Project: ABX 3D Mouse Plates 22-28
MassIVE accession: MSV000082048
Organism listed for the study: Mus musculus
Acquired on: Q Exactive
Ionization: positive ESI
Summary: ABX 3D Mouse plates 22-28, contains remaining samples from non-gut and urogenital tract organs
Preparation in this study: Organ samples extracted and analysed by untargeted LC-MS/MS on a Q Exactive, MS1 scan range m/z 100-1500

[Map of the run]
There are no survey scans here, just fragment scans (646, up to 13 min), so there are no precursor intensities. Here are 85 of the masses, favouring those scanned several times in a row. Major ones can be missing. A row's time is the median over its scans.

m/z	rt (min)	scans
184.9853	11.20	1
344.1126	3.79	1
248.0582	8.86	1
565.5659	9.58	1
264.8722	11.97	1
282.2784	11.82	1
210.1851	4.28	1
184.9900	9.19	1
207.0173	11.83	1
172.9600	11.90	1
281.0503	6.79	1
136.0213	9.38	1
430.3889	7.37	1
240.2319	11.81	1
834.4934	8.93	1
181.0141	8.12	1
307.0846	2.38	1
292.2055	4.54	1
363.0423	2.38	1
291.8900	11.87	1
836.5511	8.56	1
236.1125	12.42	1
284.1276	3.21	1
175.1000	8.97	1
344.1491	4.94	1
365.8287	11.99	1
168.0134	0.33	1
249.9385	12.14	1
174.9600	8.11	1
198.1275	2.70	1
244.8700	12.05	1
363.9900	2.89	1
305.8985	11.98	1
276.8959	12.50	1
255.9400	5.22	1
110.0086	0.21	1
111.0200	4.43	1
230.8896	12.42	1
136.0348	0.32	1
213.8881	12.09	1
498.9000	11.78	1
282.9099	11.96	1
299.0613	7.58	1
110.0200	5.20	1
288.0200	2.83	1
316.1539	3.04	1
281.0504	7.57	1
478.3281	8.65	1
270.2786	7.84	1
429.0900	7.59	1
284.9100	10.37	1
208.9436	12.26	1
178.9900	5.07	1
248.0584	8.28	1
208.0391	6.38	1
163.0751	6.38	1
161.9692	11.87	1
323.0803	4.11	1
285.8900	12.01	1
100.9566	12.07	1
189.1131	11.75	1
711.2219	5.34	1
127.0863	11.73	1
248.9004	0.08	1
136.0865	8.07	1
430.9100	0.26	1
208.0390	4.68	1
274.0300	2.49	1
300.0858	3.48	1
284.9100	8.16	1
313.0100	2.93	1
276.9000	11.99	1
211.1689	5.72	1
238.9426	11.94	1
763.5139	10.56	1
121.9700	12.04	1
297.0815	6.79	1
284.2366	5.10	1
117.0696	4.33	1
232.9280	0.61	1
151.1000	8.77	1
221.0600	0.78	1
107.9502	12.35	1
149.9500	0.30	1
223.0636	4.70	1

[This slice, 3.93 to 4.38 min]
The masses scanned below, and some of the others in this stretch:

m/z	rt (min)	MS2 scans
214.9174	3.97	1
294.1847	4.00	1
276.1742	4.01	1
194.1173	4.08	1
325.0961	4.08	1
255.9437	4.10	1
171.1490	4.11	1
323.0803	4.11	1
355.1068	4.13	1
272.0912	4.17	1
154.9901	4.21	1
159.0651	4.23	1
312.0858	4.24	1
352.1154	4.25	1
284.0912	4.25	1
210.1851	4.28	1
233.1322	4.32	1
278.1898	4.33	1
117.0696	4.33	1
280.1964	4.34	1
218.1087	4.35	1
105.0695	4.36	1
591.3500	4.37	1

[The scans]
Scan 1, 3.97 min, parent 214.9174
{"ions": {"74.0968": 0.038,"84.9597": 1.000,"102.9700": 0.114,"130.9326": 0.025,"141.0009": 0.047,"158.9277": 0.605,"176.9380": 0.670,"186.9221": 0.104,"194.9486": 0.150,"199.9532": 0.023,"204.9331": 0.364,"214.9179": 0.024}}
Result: Likely inorganic or metal-containing ion. Confidence 0.80.

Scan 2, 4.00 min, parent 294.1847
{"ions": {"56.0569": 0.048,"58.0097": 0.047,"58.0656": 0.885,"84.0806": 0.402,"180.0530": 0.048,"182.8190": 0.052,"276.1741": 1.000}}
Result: Tentatively E-10-Hydroxyamitriptyline, CN(C)CCC=C1c2ccccc2CC(O)c2ccccc21 (C20H23NO, [M+H]+). Confidence 0.69. Class: Dibenzocycloheptenes.
Chance of each structure for C20H23NO [M+H]+:
  E-10-Hydroxyamitriptyline, CN(C)CCC=C1c2ccccc2CC(O)c2ccccc21: 0.69
  CN(C)CCCC1(O)c2ccccc2C=Cc2ccccc21: 0.07
  none of these: 0.24
Peaks:
  m/z 58.0656 C3H8N+
  m/z 84.0806 C5H10N+
  m/z 276.1741 C20H22N+ (loss of H2O)

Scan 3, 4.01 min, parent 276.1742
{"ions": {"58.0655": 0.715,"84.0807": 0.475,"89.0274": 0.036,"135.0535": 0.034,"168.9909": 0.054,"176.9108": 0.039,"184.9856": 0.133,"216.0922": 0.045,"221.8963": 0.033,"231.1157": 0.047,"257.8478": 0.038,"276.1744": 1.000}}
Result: Appears at about the same time as scan 2, and together they fit one molecule, C20H23NO, as [M+H]+ there and [M+H-H2O]+ here. Without that clue: Tentatively cyclobenzaprine, CN(C)CCC=C1c2ccccc2C=Cc2ccccc21 (C20H21N, [M+H]+). Confidence 0.53.
Chance of each structure:
  cyclobenzaprine, CN(C)CCC=C1c2ccccc2C=Cc2ccccc21 as [M+H]+: 0.53
  E-10-Hydroxyamitriptyline, CN(C)CCC=C1c2ccccc2CC(O)c2ccccc21 as [M+H-H2O]+: 0.12
  none of these: 0.35
Peaks:
  m/z 58.0655 C3H8N+
  m/z 84.0807 C5H10N+
  m/z 231.1157 C18H15+ (loss of C2H7N)
  m/z 276.1744 precursor

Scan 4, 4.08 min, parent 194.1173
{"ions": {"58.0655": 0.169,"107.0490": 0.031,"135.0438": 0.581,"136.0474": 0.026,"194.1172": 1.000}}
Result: Tentatively (4-carboxyphenyl)methyl-trimethylazanium, C[N+](C)(C)Cc1ccc(C(=O)O)cc1 (C11H16NO2, [M]+). Confidence 0.58.
Chance of each structure for C11H16NO2 [M]+:
  (4-carboxyphenyl)methyl-trimethylazanium, C[N+](C)(C)Cc1ccc(C(=O)O)cc1: 0.58
  (3-carboxyphenyl)methyl-trimethylazanium, C[N+](C)(C)Cc1cccc(C(=O)O)c1: 0.06
  none of these: 0.36
Peaks:
  m/z 58.0655 C3H8N+
  m/z 107.0490 C7H7O+ (loss of C4H9NO)
  m/z 135.0438 C8H7O2+ (loss of C3H9N)
  m/z 194.1172 precursor

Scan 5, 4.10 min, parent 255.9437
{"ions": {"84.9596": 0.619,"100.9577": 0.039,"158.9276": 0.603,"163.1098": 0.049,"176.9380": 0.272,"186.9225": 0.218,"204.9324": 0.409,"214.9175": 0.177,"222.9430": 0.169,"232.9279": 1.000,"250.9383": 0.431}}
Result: Likely inorganic or metal-containing ion. Confidence 0.80.

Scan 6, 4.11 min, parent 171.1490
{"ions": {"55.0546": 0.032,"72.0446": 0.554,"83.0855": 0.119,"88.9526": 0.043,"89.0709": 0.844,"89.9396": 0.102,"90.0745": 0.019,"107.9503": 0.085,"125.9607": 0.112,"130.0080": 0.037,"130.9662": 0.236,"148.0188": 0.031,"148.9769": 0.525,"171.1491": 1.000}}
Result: Tentatively 3-Cyclohexyl-1,1-dimethylurea, CN(C)C(=O)NC1CCCCC1 (C9H18N2O, [M+H]+). Confidence 0.60.
Chance of each structure for C9H18N2O [M+H]+:
  3-Cyclohexyl-1,1-dimethylurea, CN(C)C(=O)NC1CCCCC1: 0.60
  none of these: 0.40
Peaks:
  m/z 72.0446 C3H6NO+ (loss of C6H13N)
  m/z 83.0855 C6H11+ (loss of C3H8N2O)
  m/z 89.0709 C3H9N2O+ (loss of C6H10)
  m/z 171.1491 precursor

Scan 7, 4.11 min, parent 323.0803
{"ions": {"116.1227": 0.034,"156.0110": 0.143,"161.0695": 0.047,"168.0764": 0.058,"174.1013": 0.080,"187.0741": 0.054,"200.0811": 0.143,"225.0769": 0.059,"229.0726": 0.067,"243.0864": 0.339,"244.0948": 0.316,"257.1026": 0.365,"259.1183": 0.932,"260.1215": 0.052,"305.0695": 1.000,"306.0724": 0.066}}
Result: Likely formula C13H14N4O4S ([M+H]+, ion C13H15N4O4S+). Confidence 0.98.
Peaks:
  m/z 156.0110 C6H6NO2S+
  m/z 168.0764 C7H10N3O2+
  m/z 200.0811 C11H10N3O+
  m/z 225.0769 C12H9N4O+
  m/z 243.0864 C12H11N4O2+ (loss of CH4O2S)
  m/z 244.0948 C12H12N4O2+•
  m/z 257.1026 C13H13N4O2+ (loss of H2O2S)
  m/z 259.1183 C13H15N4O2+ (loss of O2S)
  m/z 305.0695 C13H13N4O3S+ (loss of H2O)

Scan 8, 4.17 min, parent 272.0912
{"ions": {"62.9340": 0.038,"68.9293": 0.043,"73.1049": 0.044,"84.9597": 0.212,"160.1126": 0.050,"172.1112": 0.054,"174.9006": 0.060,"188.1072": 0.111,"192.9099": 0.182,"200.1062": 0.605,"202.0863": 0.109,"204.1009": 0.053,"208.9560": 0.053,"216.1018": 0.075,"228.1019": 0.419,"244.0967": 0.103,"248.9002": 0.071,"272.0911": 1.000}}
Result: Ion formula probably C15H14NO4+. Confidence 0.77.
Peaks:
  m/z 172.1112 C12H14N+ (loss of C3O4)
  m/z 188.1072 C12H14NO+ (loss of C3O3)
  m/z 200.1062 C13H14NO+ (loss of C2O3)
  m/z 202.0863 C12H12NO2+ (loss of C3H2O2)
  m/z 216.1018 C13H14NO2+ (loss of C2O2)
  m/z 228.1019 C14H14NO2+ (loss of CO2)
  m/z 244.0967 C14H14NO3+ (loss of CO)
  m/z 272.0911 precursor

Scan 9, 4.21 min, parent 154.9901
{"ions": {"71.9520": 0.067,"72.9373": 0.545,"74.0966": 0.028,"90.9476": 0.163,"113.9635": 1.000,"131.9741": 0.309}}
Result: Likely inorganic or metal-containing ion. Confidence 0.80.

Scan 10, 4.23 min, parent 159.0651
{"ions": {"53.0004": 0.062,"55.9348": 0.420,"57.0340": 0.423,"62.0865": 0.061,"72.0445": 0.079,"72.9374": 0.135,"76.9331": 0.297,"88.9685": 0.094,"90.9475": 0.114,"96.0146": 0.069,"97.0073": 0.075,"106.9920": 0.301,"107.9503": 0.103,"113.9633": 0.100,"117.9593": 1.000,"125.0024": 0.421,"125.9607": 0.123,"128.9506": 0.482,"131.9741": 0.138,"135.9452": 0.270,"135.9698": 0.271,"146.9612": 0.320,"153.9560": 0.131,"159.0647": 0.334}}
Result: Likely formula C7H10O4 ([M+H]+, ion C7H11O4+). Some main peaks are unassigned, so the spectrum may be mixed.

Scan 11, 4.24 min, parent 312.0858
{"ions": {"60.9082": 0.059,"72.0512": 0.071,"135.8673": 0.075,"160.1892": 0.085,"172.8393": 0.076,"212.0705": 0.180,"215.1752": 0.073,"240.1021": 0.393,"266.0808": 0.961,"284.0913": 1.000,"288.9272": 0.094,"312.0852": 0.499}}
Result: Likely formula C17H13NO5 ([M+H]+, ion C17H14NO5+). Confidence 0.70.
Peaks:
  m/z 212.0705 C13H10NO2+
  m/z 240.1021 C15H14NO2+ (loss of C2O3)
  m/z 266.0808 C16H12NO3+ (loss of CH2O2)
  m/z 284.0913 C16H14NO4+ (loss of CO)
  m/z 312.0852 precursor

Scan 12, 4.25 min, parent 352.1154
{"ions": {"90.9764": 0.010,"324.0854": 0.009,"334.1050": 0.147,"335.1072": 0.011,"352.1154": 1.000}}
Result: Likely formula C18H19NO5 ([M+Na]+, ion C18H19NNaO5+). Confidence 0.74.
Peaks:
  m/z 334.1050 C18H17NNaO4+ (loss of H2O)
  m/z 352.1154 precursor

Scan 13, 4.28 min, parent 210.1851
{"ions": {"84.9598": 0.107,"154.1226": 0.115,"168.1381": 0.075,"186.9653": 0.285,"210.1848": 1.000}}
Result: Ion formula probably C13H24NO+. This scan alone may not settle the call.

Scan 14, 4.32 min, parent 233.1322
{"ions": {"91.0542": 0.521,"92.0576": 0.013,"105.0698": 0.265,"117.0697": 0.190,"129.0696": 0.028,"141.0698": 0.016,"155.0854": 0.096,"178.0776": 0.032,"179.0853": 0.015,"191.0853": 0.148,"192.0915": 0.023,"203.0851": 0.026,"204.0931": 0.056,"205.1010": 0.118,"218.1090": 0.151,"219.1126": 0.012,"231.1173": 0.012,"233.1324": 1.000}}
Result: Ion formula C18H17+; adduct and structure open. Confidence 1.00.
Peaks:
  m/z 91.0542 C7H7+
  m/z 105.0698 C8H9+
  m/z 117.0697 C9H9+
  m/z 129.0696 C10H9+
  m/z 155.0854 C12H11+ (loss of C6H6)
  m/z 191.0853 C15H11+ (loss of C3H6)
  m/z 203.0851 C16H11+ (loss of C2H6)
  m/z 204.0931 C16H12+•
  m/z 205.1010 C16H13+ (loss of C2H4)
  m/z 218.1090 C17H14+•
  m/z 233.1324 precursor

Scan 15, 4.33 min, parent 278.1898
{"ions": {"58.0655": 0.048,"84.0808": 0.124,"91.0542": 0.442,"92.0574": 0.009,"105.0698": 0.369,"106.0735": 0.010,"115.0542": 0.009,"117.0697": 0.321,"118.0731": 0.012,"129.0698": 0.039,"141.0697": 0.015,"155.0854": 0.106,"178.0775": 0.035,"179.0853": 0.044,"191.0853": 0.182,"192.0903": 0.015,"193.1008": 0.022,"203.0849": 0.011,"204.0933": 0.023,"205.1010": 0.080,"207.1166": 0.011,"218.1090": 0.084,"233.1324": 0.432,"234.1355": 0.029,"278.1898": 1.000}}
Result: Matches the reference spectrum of Amitriptyline. Formula C20H23N, ion [M+H]+, structure CN(C)CCC=C1c2ccccc2CCc2ccccc21.
Peaks:
  m/z 58.0655 C3H8N+ dimethyliminium
  m/z 84.0808 C5H10N+
  m/z 91.0542 C7H7+ benzyl/tropylium
  m/z 105.0698 C8H9+
  m/z 115.0542 C9H7+
  m/z 117.0697 C9H9+
  m/z 129.0698 C10H9+
  m/z 141.0697 C11H9+
  m/z 155.0854 C12H11+
  m/z 179.0853 C14H11+ (loss of C6H13N)
  m/z 191.0853 C15H11+ (loss of C5H13N)
  m/z 193.1008 C15H13+ (loss of C5H11N)
  m/z 205.1010 C16H13+ (*C=C1c2ccccc2CCc2ccccc21)
  m/z 207.1166 C16H15+ (*C=C1c2ccccc2CCc2ccccc21)
  m/z 218.1090 C17H14+•
  m/z 233.1324 C18H17+ (loss of C2H7N)
  m/z 278.1898 precursor

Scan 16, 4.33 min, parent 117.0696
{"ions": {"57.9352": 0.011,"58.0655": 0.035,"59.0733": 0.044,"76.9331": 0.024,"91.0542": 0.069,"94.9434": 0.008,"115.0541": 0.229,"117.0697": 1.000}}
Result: Ion formula C9H9+; adduct and structure open.

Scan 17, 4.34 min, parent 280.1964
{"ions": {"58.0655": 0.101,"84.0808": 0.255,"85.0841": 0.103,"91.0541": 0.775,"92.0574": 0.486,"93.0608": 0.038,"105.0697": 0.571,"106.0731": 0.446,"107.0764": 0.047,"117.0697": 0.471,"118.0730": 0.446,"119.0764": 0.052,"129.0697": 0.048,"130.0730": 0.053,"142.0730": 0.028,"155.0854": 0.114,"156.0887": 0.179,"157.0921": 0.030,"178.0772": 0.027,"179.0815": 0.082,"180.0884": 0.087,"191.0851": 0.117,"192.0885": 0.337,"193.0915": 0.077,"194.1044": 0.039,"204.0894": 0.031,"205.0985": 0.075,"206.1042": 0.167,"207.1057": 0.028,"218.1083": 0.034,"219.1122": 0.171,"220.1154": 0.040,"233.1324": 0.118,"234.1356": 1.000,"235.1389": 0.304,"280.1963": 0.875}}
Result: Ion formula probably C20H24N+. The selected precursor is its M+2 isotope peak.

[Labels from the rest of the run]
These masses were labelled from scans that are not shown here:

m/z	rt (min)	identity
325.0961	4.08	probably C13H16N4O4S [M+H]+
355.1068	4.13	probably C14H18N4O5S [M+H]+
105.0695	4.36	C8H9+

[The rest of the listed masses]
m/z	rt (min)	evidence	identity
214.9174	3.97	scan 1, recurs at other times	probably an inorganic or metal-containing ion (perhaps background, or a peak's tail)
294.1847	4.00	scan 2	tentatively E-10-Hydroxyamitriptyline, C20H23NO [M+H]+
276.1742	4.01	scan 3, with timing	tentatively cyclobenzaprine, C20H21N [M+H]+, though it may just be [M+H-H2O]+ of the molecule that gives 294.1847 (tentatively E-10-Hydroxyamitriptyline)
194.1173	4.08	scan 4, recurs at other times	tentatively (4-carboxyphenyl)methyl-trimethylazanium, C11H16NO2 [M]+, usually a lab contaminant (perhaps background, or a peak's tail)
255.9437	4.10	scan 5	probably an inorganic or metal-containing ion
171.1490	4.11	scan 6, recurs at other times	tentatively 3-Cyclohexyl-1,1-dimethylurea, C9H18N2O [M+H]+ (perhaps background, or a peak's tail)
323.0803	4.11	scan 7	probably C13H14N4O4S [M+H]+
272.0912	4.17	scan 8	tentatively C15H14NO4+
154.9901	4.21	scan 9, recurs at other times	probably an inorganic or metal-containing ion (perhaps background, or a peak's tail)
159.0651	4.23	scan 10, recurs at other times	probably C7H10O4 [M+H]+ (the spectrum may be mixed) (perhaps background, or a peak's tail)
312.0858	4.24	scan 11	probably C17H13NO5 [M+H]+
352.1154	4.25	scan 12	probably C18H19NO5 [M+Na]+
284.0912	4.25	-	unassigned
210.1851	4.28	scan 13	tentatively C13H24NO+
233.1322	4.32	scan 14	C18H17+
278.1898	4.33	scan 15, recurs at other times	putatively Amitriptyline, C20H23N [M+H]+ (perhaps background, or a peak's tail)
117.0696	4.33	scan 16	probably C9H9+
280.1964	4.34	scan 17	perhaps an isotope peak of C20H24N+
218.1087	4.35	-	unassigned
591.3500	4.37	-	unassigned